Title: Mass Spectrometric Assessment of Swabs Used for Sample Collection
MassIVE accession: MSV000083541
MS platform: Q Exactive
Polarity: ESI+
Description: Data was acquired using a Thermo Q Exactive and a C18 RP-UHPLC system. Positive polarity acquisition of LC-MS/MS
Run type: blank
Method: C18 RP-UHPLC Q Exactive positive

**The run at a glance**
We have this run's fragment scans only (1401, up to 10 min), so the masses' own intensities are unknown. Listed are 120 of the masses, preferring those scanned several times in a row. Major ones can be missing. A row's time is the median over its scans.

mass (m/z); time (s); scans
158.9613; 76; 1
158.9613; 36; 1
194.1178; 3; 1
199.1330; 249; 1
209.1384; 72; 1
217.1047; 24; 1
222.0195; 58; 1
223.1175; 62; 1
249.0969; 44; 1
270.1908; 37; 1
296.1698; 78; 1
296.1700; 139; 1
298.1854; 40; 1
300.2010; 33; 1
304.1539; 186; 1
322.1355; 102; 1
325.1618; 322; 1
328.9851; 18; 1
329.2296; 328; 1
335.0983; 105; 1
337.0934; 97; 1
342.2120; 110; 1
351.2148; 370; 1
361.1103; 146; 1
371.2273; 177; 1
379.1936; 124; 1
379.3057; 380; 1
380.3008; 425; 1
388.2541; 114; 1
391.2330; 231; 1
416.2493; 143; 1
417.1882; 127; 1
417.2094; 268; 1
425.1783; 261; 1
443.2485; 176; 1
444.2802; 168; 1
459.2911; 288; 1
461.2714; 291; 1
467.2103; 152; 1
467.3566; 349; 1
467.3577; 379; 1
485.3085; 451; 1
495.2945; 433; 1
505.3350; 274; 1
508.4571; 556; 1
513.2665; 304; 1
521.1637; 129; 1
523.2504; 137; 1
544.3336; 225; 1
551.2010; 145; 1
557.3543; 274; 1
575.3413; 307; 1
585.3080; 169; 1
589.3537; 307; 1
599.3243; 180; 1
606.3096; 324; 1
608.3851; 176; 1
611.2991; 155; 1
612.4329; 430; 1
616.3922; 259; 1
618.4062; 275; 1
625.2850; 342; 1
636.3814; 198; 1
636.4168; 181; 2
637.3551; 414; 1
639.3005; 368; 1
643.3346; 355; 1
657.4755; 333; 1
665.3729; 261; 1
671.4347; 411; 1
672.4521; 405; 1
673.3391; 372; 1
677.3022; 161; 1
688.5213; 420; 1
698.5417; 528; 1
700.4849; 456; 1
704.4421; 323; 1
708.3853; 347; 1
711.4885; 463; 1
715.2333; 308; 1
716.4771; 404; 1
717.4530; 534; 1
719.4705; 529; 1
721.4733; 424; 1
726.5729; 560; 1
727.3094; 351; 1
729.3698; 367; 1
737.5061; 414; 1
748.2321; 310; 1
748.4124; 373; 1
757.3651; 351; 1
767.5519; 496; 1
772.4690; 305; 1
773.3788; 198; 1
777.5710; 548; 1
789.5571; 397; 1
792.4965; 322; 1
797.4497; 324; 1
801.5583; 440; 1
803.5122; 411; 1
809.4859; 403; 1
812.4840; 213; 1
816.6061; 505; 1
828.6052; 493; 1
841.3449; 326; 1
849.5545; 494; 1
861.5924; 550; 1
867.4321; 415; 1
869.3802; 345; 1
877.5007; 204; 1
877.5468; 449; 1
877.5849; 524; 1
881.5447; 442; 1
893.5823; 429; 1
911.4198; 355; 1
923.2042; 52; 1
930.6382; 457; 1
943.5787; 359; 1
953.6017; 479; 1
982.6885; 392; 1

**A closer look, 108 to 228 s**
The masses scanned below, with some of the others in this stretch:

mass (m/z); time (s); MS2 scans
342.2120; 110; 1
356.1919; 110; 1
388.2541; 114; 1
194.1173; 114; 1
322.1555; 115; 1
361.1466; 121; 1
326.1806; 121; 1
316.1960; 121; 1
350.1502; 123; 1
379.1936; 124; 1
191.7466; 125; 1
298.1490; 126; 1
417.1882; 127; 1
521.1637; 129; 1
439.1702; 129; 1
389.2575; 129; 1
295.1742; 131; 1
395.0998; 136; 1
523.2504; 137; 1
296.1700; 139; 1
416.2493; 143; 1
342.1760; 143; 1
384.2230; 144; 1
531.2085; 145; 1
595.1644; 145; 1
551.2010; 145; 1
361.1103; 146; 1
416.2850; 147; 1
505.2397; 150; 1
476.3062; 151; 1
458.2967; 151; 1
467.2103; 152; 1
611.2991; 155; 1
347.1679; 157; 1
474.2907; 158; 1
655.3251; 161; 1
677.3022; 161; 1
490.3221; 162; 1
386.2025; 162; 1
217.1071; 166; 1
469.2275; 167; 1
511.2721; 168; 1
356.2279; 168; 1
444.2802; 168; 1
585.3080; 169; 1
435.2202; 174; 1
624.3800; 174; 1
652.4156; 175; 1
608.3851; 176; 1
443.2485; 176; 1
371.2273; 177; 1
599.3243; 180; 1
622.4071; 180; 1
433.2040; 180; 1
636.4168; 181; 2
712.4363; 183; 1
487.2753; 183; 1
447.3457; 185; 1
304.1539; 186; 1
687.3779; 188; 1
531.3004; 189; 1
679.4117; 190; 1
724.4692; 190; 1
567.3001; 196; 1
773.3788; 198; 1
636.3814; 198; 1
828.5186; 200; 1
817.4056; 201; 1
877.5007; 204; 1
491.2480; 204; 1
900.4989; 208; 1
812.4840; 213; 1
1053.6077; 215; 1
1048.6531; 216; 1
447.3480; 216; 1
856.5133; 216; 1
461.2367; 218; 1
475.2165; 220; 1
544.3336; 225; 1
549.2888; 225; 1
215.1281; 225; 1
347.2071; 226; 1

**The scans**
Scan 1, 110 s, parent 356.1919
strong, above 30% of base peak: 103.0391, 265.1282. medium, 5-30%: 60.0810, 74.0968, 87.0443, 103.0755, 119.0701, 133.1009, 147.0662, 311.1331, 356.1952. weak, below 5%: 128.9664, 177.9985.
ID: Ion formula C14H30NO9+; adduct and structure open. Likely class: Carboxylic acids and derivatives.
Peaks:
  87.0443: C4H7O2+
  103.0391: C4H7O3+
  103.0755: C5H11O2+
  119.0701: C5H11O3+
  147.0662: C6H11O4+
  177.9985: C4H4NO7+
  265.1282: C11H21O7+ (C3H9NO2 lost)
  311.1331: C12H23O9+ (C2H7N lost)
  356.1952: precursor

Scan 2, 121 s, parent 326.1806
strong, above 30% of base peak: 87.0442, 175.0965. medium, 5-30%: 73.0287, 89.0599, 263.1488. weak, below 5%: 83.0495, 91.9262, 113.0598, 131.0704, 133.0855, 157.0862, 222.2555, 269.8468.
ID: Likely formula C13H24O8 ([M+NH4]+, ion C13H28NO8+). Likely class: Carboxylic acids and derivatives.
Ranked candidates for C13H24O8 [M+NH4]+:
  O=CCOCCOCCOCCOCCOCCOC=O (in silico): 12%
  CC(=O)OCCOCCOCCOCCOCCOC=O (in silico): 9%
  none of these: 79%
Peaks:
  73.0287: C3H5O2+
  87.0442: C4H7O2+
  89.0599: C4H9O2+
  131.0704: C6H11O3+
  175.0965: C8H15O4+
  263.1488: C12H23O6+ (CH5NO2 lost)

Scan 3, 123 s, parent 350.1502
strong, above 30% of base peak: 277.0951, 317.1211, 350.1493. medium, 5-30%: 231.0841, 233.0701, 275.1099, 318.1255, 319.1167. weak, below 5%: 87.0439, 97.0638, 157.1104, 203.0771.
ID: Best ion formula, uncertain: C20H20N3O3+.

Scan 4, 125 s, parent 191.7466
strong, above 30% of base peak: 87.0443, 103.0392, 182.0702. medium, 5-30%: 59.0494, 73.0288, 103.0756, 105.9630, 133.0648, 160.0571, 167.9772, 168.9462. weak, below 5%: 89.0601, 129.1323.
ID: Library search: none. No formula scored well.

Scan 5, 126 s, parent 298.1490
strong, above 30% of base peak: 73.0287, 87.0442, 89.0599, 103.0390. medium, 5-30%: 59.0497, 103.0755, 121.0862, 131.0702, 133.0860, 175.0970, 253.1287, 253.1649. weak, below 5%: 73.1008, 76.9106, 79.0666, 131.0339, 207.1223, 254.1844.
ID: Best ion formula, uncertain: C11H24NO8+.
Ranked candidates for C11H20O8 [M+NH4]+:
  O=COCCOCCOCCOCCOCC(=O)O (in silico): 10%
  none of these: 90%
Peaks:
  59.0497: C3H7O+
  73.0287: C3H5O2+
  87.0442: C4H7O2+
  89.0599: C4H9O2+
  103.0390: C4H7O3+
  103.0755: C5H11O2+
  121.0862: C5H13O3+
  131.0339: C5H7O4+
  131.0702: C6H11O3+
  175.0970: C8H15O4+
  253.1287: C10H21O7+ (CH3NO lost)

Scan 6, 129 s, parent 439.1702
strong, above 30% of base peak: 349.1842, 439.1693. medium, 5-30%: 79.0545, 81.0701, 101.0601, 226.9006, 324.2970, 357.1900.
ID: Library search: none. Formula candidates: C16H33NaO10P+, score 0.55. If right, neutral C16H33O10P, [M+Na]+. Assuming C16H33NaO10P+: fragment formulas: 357.1900 C16H30NaO7+, 101.0601 C5H9O2+, 81.0701 C6H9+, 79.0545 C6H7+.

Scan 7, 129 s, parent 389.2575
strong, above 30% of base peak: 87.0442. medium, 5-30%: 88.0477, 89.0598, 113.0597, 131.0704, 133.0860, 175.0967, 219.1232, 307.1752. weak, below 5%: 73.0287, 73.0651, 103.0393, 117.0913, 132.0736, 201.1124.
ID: [M+NH4]+ of C16H34O9; best candidate, uncertain: Octaethylene glycol, OCCOCCOCCOCCOCCOCCOCCOCCO. The selected precursor is its M+1 isotope peak.

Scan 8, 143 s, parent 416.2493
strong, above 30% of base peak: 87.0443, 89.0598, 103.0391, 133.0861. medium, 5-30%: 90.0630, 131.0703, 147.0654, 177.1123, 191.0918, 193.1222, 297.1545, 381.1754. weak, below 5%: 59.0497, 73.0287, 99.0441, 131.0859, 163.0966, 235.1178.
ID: Likely formula C17H34O10 ([M+NH4]+, ion C17H38NO10+).
Ranked candidates for C17H34O10 [M+NH4]+:
  COC(=O)COCCOCCOCCOCCOCCOCCOCCO: 37%
  O=C(O)CCOCCOCCOCCOCCOCCOCCOCCO: 7%
  none of these: 56%
Peaks:
  87.0443: C4H7O2+
  89.0598: C4H9O2+
  99.0441: C5H7O2+
  103.0391: C4H7O3+
  131.0703: C6H11O3+
  147.0654: C6H11O4+
  163.0966: C7H15O4+
  191.0918: C8H15O5+
  193.1222: C12H17O2+
  297.1545: C12H25O8+

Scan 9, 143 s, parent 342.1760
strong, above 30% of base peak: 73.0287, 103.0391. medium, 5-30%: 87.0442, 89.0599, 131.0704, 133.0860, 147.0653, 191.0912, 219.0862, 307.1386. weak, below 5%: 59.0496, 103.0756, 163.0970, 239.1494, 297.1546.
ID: Likely formula C13H24O9 ([M+NH4]+, ion C13H28NO9+).
Ranked candidates for C13H24O9 [M+NH4]+:
  O=COCCOCCOCCOCCOCCOCC(=O)O (in silico): 9%
  O=COC(=O)COCCOCCOCCOCCOCCO (in silico): 6%
  none of these: 85%
Peaks:
  73.0287: C3H5O2+
  87.0442: C4H7O2+
  89.0599: C4H9O2+
  103.0391: C4H7O3+
  131.0704: C6H11O3+
  147.0653: C6H11O4+
  191.0912: C8H15O5+
  307.1386: C13H23O8+ (H2O + NH3 lost)

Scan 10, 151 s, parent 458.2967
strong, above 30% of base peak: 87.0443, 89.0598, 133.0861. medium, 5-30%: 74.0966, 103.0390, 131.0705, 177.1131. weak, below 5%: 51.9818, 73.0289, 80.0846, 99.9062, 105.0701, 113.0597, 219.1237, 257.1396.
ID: Ion formula C20H44NO10+; adduct and structure open.
Peaks:
  87.0443: C4H7O2+
  89.0598: C4H9O2+
  103.0390: C4H7O3+
  113.0597: C6H9O2+
  131.0705: C6H11O3+

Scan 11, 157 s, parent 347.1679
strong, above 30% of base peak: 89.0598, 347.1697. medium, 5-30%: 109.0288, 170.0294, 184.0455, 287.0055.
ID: Likely formula C14H28O8 ([M+Na]+, ion C14H28NaO8+). Another ion of the same compound would help confirm this.
Peaks:
  89.0598: C4H9O2+
  109.0288: C6H5O2+
  347.1697: precursor

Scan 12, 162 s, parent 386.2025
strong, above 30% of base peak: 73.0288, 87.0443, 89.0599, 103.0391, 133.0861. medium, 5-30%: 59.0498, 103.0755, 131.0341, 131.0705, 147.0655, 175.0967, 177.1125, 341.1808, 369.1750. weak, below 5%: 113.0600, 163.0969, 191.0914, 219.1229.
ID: Likely formula C15H28O10 ([M+NH4]+, ion C15H32NO10+).
Peaks:
  59.0498: C3H7O+
  73.0288: C3H5O2+
  87.0443: C4H7O2+
  89.0599: C4H9O2+
  103.0391: C4H7O3+
  103.0755: C5H11O2+
  131.0341: C5H7O4+
  131.0705: C6H11O3+
  147.0655: C6H11O4+
  175.0967: C8H15O4+
  191.0914: C8H15O5+
  219.1229: C10H19O5+
  341.1808: C14H29O9+ (CH3NO lost)
  369.1750: C15H29O10+ (NH3 lost)

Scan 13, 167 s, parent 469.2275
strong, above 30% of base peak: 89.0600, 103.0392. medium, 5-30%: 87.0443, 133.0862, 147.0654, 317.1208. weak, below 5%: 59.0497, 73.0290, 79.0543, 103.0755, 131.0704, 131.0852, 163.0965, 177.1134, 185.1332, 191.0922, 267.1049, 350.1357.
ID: Likely formula C20H36O12 ([M+H]+, ion C20H37O12+).
Peaks:
  87.0443: C4H7O2+
  89.0600: C4H9O2+
  103.0392: C4H7O3+
  147.0654: C6H11O4+
  191.0922: C8H15O5+

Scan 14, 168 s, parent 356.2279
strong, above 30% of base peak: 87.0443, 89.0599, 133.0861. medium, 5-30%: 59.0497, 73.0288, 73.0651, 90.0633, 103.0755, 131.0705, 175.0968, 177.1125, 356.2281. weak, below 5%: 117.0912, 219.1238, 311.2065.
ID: Likely formula C15H30O8 ([M+NH4]+, ion C15H34NO8+).
Ranked candidates for C15H30O8 [M+NH4]+:
  COCCOCCOCCOCCOCCOCCC(=O)OC: 40%
  COCCOCCOCCOCCOCCOCCOCC=O: 4%
  none of these: 56%
Peaks:
  59.0497: C3H7O+
  73.0288: C3H5O2+
  73.0651: C4H9O+
  87.0443: C4H7O2+
  89.0599: C4H9O2+
  103.0755: C5H11O2+
  117.0912: C6H13O2+
  131.0705: C6H11O3+
  175.0968: C8H15O4+
  311.2065: C14H31O7+ (CH3NO lost)
  356.2281: precursor

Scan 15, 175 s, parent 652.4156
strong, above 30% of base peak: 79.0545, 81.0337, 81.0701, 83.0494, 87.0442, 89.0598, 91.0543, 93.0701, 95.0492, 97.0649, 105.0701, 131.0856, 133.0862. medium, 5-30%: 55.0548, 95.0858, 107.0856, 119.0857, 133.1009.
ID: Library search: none. Formula candidates: C34H58N3O9+, score 0.20; C32H63NO10P+, score 0.09. By mass alone: 131.0856 C10H11+, 119.0857 C9H11+, 107.0856 C8H11+, 105.0701 C8H9+, 97.0649 C6H9O+, 95.0858 C7H11+, 95.0492 C6H7O+, 93.0701 C7H9+, 91.0543 C7H7+, 89.0598 C4H9O2+, 87.0442 C4H7O2+, 83.0494 C5H7O+, 81.0701 C6H9+, 81.0337 C5H5O+, 79.0545 C6H7+, 55.0548 C4H7+.

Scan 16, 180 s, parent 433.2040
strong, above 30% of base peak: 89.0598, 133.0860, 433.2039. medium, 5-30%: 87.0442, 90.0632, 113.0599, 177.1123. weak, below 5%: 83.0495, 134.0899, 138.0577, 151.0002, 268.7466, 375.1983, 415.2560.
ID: Likely formula C18H34O10 ([M+Na]+, ion C18H34NaO10+). Another ion of the same compound would help confirm this.
Peaks:
  87.0442: C4H7O2+
  89.0598: C4H9O2+
  113.0599: C6H9O2+
  375.1983: C16H32NaO8+ (C2H2O2 lost)
  433.2039: precursor

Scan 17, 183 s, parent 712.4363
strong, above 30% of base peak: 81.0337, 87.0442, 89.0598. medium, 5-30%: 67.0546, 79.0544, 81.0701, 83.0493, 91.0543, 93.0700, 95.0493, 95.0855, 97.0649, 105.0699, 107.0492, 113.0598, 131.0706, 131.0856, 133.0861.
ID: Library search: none. No formula scored well. By mass alone: 131.0856 C10H11+, 131.0706 C6H11O3+, 113.0598 C6H9O2+, 107.0492 C7H7O+, 105.0699 C8H9+, 97.0649 C6H9O+, 95.0855 C7H11+, 95.0493 C6H7O+, 93.0700 C7H9+, 91.0543 C7H7+, 89.0598 C4H9O2+, 87.0442 C4H7O2+, 83.0493 C5H7O+, 81.0701 C6H9+, 81.0337 C5H5O+, 79.0544 C6H7+, 67.0546 C5H7+.

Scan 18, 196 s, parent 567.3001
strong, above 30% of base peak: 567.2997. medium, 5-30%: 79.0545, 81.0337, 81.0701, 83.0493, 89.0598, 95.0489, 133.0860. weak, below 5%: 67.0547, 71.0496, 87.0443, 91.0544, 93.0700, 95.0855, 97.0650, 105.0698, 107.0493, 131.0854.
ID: Best ion formula, uncertain: C24H48NaO13+. Another ion of the same compound would help confirm this.
Peaks:
  67.0547: C5H7+
  71.0496: C4H7O+
  79.0545: C6H7+
  81.0337: C5H5O+
  81.0701: C6H9+
  83.0493: C5H7O+
  87.0443: C4H7O2+
  89.0598: C4H9O2+
  91.0544: C7H7+
  93.0700: C7H9+
  95.0489: C6H7O+
  95.0855: C7H11+
  97.0650: C6H9O+
  105.0698: C8H9+
  107.0493: C7H7O+
  131.0854: C10H11+
  567.2997: precursor

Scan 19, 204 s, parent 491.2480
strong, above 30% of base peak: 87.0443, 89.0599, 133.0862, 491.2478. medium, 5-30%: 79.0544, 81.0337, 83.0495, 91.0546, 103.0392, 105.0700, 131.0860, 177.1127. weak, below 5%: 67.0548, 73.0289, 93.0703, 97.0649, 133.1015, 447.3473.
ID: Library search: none. Formula candidates: C23H39O11+, score 0.81. Assuming C23H39O11+: fragment formulas: 131.0860 C10H11+, 105.0700 C8H9+, 103.0392 C4H7O3+, 97.0649 C6H9O+, 93.0703 C7H9+, 91.0546 C7H7+, 89.0599 C4H9O2+, 87.0443 C4H7O2+, 83.0495 C5H7O+, 81.0337 C5H5O+, 79.0544 C6H7+, 73.0289 C3H5O2+, 67.0548 C5H7+.

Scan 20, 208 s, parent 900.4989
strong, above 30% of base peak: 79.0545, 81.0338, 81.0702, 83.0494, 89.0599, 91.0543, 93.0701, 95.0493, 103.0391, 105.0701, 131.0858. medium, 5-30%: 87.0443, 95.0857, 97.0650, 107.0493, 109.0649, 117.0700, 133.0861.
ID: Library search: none. No formula scored well. By mass alone: 131.0858 C10H11+, 117.0700 C9H9+, 109.0649 C7H9O+, 107.0493 C7H7O+, 105.0701 C8H9+, 103.0391 C4H7O3+, 97.0650 C6H9O+, 95.0857 C7H11+, 95.0493 C6H7O+, 93.0701 C7H9+, 91.0543 C7H7+, 89.0599 C4H9O2+, 87.0443 C4H7O2+, 83.0494 C5H7O+, 81.0702 C6H9+, 81.0338 C5H5O+, 79.0545 C6H7+.

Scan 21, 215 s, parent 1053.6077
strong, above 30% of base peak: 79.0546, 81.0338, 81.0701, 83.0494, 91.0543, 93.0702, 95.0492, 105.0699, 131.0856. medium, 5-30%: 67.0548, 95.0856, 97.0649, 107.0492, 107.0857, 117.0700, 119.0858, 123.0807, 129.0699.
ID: [2M+H]+ of C24H46O12; best candidate, uncertain: O=C(CCCCCCC(=O)OCCOCCOCCOCCO)OCCOCCOCCOCCO. Another ion of the same compound would help confirm this.
Peaks:
  67.0548: C5H7+
  79.0546: C6H7+
  81.0338: C5H5O+
  81.0701: C6H9+
  83.0494: C5H7O+
  91.0543: C7H7+
  93.0702: C7H9+
  95.0492: C6H7O+
  95.0856: C7H11+
  97.0649: C6H9O+
  105.0699: C8H9+
  107.0492: C7H7O+
  107.0857: C8H11+
  117.0700: C9H9+
  119.0858: C9H11+
  123.0807: C8H11O+
  129.0699: C10H9+
  131.0856: C10H11+

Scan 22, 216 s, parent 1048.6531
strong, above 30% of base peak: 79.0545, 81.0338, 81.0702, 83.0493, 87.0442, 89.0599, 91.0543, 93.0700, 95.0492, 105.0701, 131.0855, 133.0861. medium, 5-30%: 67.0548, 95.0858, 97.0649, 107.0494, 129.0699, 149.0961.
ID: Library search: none. No formula scored well. By mass alone: 149.0961 C10H13O+, 131.0855 C10H11+, 129.0699 C10H9+, 107.0494 C7H7O+, 105.0701 C8H9+, 97.0649 C6H9O+, 95.0858 C7H11+, 95.0492 C6H7O+, 93.0700 C7H9+, 91.0543 C7H7+, 89.0599 C4H9O2+, 87.0442 C4H7O2+, 83.0493 C5H7O+, 81.0702 C6H9+, 81.0338 C5H5O+, 79.0545 C6H7+, 67.0548 C5H7+.

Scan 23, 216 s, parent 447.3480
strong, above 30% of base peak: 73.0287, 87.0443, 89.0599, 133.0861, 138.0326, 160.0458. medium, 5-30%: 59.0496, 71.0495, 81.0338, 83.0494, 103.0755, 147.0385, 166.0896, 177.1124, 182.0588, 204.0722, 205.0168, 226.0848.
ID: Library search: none. No formula scored well. By mass alone: 103.0755 C5H11O2+, 89.0599 C4H9O2+, 87.0443 C4H7O2+, 83.0494 C5H7O+, 81.0338 C5H5O+, 73.0287 C3H5O2+, 71.0495 C4H7O+, 59.0496 C3H7O+.

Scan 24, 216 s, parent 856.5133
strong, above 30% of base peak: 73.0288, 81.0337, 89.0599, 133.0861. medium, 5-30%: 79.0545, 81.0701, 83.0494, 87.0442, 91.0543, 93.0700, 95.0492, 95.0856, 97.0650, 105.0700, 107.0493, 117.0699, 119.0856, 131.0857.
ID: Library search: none. No formula scored well. By mass alone: 131.0857 C10H11+, 119.0856 C9H11+, 117.0699 C9H9+, 107.0493 C7H7O+, 105.0700 C8H9+, 97.0650 C6H9O+, 95.0856 C7H11+, 95.0492 C6H7O+, 93.0700 C7H9+, 91.0543 C7H7+, 89.0599 C4H9O2+, 87.0442 C4H7O2+, 83.0494 C5H7O+, 81.0701 C6H9+, 81.0337 C5H5O+, 79.0545 C6H7+, 73.0288 C3H5O2+.

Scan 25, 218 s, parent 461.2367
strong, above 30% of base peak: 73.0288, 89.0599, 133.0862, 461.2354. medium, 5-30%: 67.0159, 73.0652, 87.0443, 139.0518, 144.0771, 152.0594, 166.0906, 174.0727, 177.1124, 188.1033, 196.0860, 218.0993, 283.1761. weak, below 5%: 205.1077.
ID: Best ion formula, uncertain: C20H38NaO10+. Another ion of the same compound would help confirm this.
Peaks:
  67.0159: C2H4NaO+
  73.0288: C3H5O2+
  73.0652: C4H9O+
  87.0443: C4H7O2+
  89.0599: C4H9O2+
  205.1077: C9H17O5+
  283.1761: C12H27O7+
  461.2354: precursor

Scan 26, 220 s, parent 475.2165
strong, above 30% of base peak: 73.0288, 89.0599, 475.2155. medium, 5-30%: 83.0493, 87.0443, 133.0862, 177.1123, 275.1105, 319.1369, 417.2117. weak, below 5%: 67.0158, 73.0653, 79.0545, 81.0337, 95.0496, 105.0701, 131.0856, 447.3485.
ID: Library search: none. Formula candidates: C20H36NaO11+, score 0.12. By mass alone: 95.0496 C6H7O+, 89.0599 C4H9O2+, 87.0443 C4H7O2+, 83.0493 C5H7O+, 79.0545 C6H7+, 73.0288 C3H5O2+.

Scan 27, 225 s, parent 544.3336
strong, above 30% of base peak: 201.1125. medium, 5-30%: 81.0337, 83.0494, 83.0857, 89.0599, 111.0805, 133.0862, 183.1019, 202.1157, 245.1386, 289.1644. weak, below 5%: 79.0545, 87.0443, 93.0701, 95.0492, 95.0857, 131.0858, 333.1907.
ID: [M+NH4]+ of C24H46O12; best candidate, uncertain: O=C(CCCCCCC(=O)OCCOCCOCCOCCO)OCCOCCOCCOCCO. Likely class: Fatty Acyls.
Ranked candidates for C24H46O12 [M+NH4]+:
  O=C(CCCCCCC(=O)OCCOCCOCCOCCO)OCCOCCOCCOCCO: 60%
  none of these: 40%
Peaks:
  79.0545: C6H7+
  81.0337: C5H5O+
  83.0494: C5H7O+
  83.0857: C6H11+
  87.0443: C4H7O2+
  89.0599: C4H9O2+
  111.0805: C7H11O+
  183.1019: C10H15O3+
  201.1125: C10H17O4+
  245.1386: C12H21O5+
  289.1644: C14H25O6+

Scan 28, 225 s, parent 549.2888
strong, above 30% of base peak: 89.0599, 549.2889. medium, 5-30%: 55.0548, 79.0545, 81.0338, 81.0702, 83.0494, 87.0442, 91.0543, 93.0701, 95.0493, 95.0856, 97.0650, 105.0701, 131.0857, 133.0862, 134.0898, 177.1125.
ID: Elutes with scan 27, and together they fit one molecule, C24H46O12, as [M+NH4]+ there and [M+Na]+ here. [M+Na]+ of C24H46O12; best candidate, uncertain: O=C(CCCCCCC(=O)OCCOCCOCCOCCO)OCCOCCOCCOCCO. Another ion of the same compound would help confirm this.
Peaks:
  55.0548: C4H7+
  79.0545: C6H7+
  81.0338: C5H5O+
  81.0702: C6H9+
  83.0494: C5H7O+
  87.0442: C4H7O2+
  89.0599: C4H9O2+
  91.0543: C7H7+
  93.0701: C7H9+
  95.0493: C6H7O+
  95.0856: C7H11+
  97.0650: C6H9O+
  105.0701: C8H9+
  131.0857: C10H11+
  549.2889: precursor

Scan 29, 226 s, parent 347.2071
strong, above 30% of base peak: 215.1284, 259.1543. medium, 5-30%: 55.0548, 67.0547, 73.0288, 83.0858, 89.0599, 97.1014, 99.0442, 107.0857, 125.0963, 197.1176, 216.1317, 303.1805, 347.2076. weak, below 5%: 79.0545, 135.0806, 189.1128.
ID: Likely formula C17H30O7 ([M+H]+, ion C17H31O7+).
Ranked candidates:
  1,4,7,10,13-pentaoxacyclodocosane-14,22-dione, O=C1CCCCCCCC(=O)OCCOCCOCCOCCO1 as [M+H]+: 48%
  bis[2-(2-hydroxyethoxy)ethyl] nonanedioate, O=C(CCCCCCCC(=O)OCCOCCO)OCCOCCO as [M+H-H2O]+: 10%
  none of these: 42%
Peaks:
  55.0548: C4H7+
  67.0547: C5H7+
  73.0288: C3H5O2+
  79.0545: C6H7+
  83.0858: C6H11+
  89.0599: C4H9O2+
  97.1014: C7H13+
  99.0442: C5H7O2+
  107.0857: C8H11+
  125.0963: C8H13O+
  189.1128: C9H17O4+
  197.1176: C11H17O3+
  215.1284: C11H19O4+
  259.1543: C13H23O5+ (C4H8O2 lost)
  303.1805: C15H27O6+ (C2H4O lost)
  347.2076: precursor

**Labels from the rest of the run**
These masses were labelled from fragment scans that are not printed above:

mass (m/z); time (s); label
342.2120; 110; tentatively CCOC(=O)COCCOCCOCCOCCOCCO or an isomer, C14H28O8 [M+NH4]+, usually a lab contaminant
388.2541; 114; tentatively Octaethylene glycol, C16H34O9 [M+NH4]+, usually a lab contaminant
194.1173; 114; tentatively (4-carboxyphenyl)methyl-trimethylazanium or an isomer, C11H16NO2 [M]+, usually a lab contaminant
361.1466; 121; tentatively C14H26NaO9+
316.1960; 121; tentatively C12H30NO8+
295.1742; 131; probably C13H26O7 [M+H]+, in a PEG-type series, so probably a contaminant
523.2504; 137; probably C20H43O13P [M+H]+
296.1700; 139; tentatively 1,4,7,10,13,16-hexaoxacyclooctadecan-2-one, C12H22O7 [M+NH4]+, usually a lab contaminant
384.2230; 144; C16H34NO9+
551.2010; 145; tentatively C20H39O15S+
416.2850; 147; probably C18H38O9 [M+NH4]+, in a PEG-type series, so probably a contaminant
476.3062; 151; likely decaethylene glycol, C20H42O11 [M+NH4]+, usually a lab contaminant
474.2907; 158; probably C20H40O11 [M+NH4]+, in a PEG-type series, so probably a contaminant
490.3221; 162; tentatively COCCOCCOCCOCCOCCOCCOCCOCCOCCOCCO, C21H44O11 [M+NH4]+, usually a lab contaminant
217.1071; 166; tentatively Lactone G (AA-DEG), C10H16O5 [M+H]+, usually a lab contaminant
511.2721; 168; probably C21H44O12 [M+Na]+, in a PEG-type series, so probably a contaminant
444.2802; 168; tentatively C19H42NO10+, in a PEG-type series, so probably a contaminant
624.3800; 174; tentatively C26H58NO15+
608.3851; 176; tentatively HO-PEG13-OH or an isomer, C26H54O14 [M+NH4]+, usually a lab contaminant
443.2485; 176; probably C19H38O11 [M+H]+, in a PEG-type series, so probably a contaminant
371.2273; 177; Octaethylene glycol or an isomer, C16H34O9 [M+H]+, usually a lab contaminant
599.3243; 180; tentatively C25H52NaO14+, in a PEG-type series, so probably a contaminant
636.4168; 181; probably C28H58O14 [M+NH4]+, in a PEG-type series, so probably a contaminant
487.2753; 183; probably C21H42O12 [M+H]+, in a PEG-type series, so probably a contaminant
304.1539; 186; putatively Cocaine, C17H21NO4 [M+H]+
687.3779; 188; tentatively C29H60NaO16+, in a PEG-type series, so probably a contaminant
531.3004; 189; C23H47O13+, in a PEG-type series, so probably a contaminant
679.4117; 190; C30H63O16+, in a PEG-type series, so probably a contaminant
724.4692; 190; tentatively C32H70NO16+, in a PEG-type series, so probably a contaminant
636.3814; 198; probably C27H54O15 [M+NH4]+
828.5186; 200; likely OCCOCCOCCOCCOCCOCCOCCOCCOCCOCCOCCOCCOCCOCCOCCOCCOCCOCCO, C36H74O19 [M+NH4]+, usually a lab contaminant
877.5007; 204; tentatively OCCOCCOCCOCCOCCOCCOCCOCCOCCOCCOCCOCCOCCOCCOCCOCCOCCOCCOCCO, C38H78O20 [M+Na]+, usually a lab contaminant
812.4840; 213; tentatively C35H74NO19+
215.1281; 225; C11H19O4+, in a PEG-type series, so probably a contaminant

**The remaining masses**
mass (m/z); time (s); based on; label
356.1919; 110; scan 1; C14H30NO9+
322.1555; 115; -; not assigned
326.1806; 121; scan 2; probably C13H24O8 [M+NH4]+
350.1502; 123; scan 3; tentatively C20H20N3O3+
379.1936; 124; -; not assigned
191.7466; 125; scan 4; not assigned
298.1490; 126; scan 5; tentatively C11H24NO8+
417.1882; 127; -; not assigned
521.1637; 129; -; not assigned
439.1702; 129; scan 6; not assigned
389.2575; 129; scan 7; perhaps an isotope peak of C16H38NO9+
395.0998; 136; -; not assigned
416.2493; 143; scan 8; probably C17H34O10 [M+NH4]+
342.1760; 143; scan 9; probably C13H24O9 [M+NH4]+
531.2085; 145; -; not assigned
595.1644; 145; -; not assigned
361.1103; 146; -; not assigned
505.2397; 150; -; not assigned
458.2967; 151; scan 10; C20H44NO10+
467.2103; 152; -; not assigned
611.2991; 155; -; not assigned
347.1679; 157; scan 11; probably C14H28O8 [M+Na]+
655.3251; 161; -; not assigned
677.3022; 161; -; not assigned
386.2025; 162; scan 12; probably C15H28O10 [M+NH4]+
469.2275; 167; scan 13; probably C20H36O12 [M+H]+
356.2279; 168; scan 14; probably C15H30O8 [M+NH4]+, in a PEG-type series, so probably a contaminant
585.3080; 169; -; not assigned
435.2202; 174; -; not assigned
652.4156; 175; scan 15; not assigned
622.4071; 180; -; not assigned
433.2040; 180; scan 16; probably C18H34O10 [M+Na]+
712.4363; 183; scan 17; not assigned
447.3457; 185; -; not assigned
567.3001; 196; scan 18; tentatively C24H48NaO13+
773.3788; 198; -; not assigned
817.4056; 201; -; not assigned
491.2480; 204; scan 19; not assigned
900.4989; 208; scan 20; not assigned
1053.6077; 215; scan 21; tentatively O=C(CCCCCCC(=O)OCCOCCOCCOCCO)OCCOCCOCCOCCO, C24H46O12 [2M+H]+, usually a lab contaminant
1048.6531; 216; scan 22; not assigned
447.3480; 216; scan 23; not assigned
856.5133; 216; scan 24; not assigned
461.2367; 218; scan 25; tentatively C20H38NaO10+
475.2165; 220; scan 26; not assigned
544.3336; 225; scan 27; tentatively O=C(CCCCCCC(=O)OCCOCCOCCOCCO)OCCOCCOCCOCCO, C24H46O12 [M+NH4]+, usually a lab contaminant
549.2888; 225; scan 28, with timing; probably [M+Na]+ of the molecule that gives 544.3336 (tentatively O=C(CCCCCCC(=O)OCCOCCOCCOCCO)OCCOCCOCCOCCO), usually a lab contaminant
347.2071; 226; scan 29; probably C17H30O7 [M+H]+, in a PEG-type series, so probably a contaminant

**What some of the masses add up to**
- At 225 s, 2 masses probably come from one molecule, tentatively O=C(CCCCCCC(=O)OCCOCCOCCOCCO)OCCOCCOCCOCCO (C24H46O12), usually a lab contaminant: 544.3336 [M+NH4]+ and 549.2888 [M+Na]+.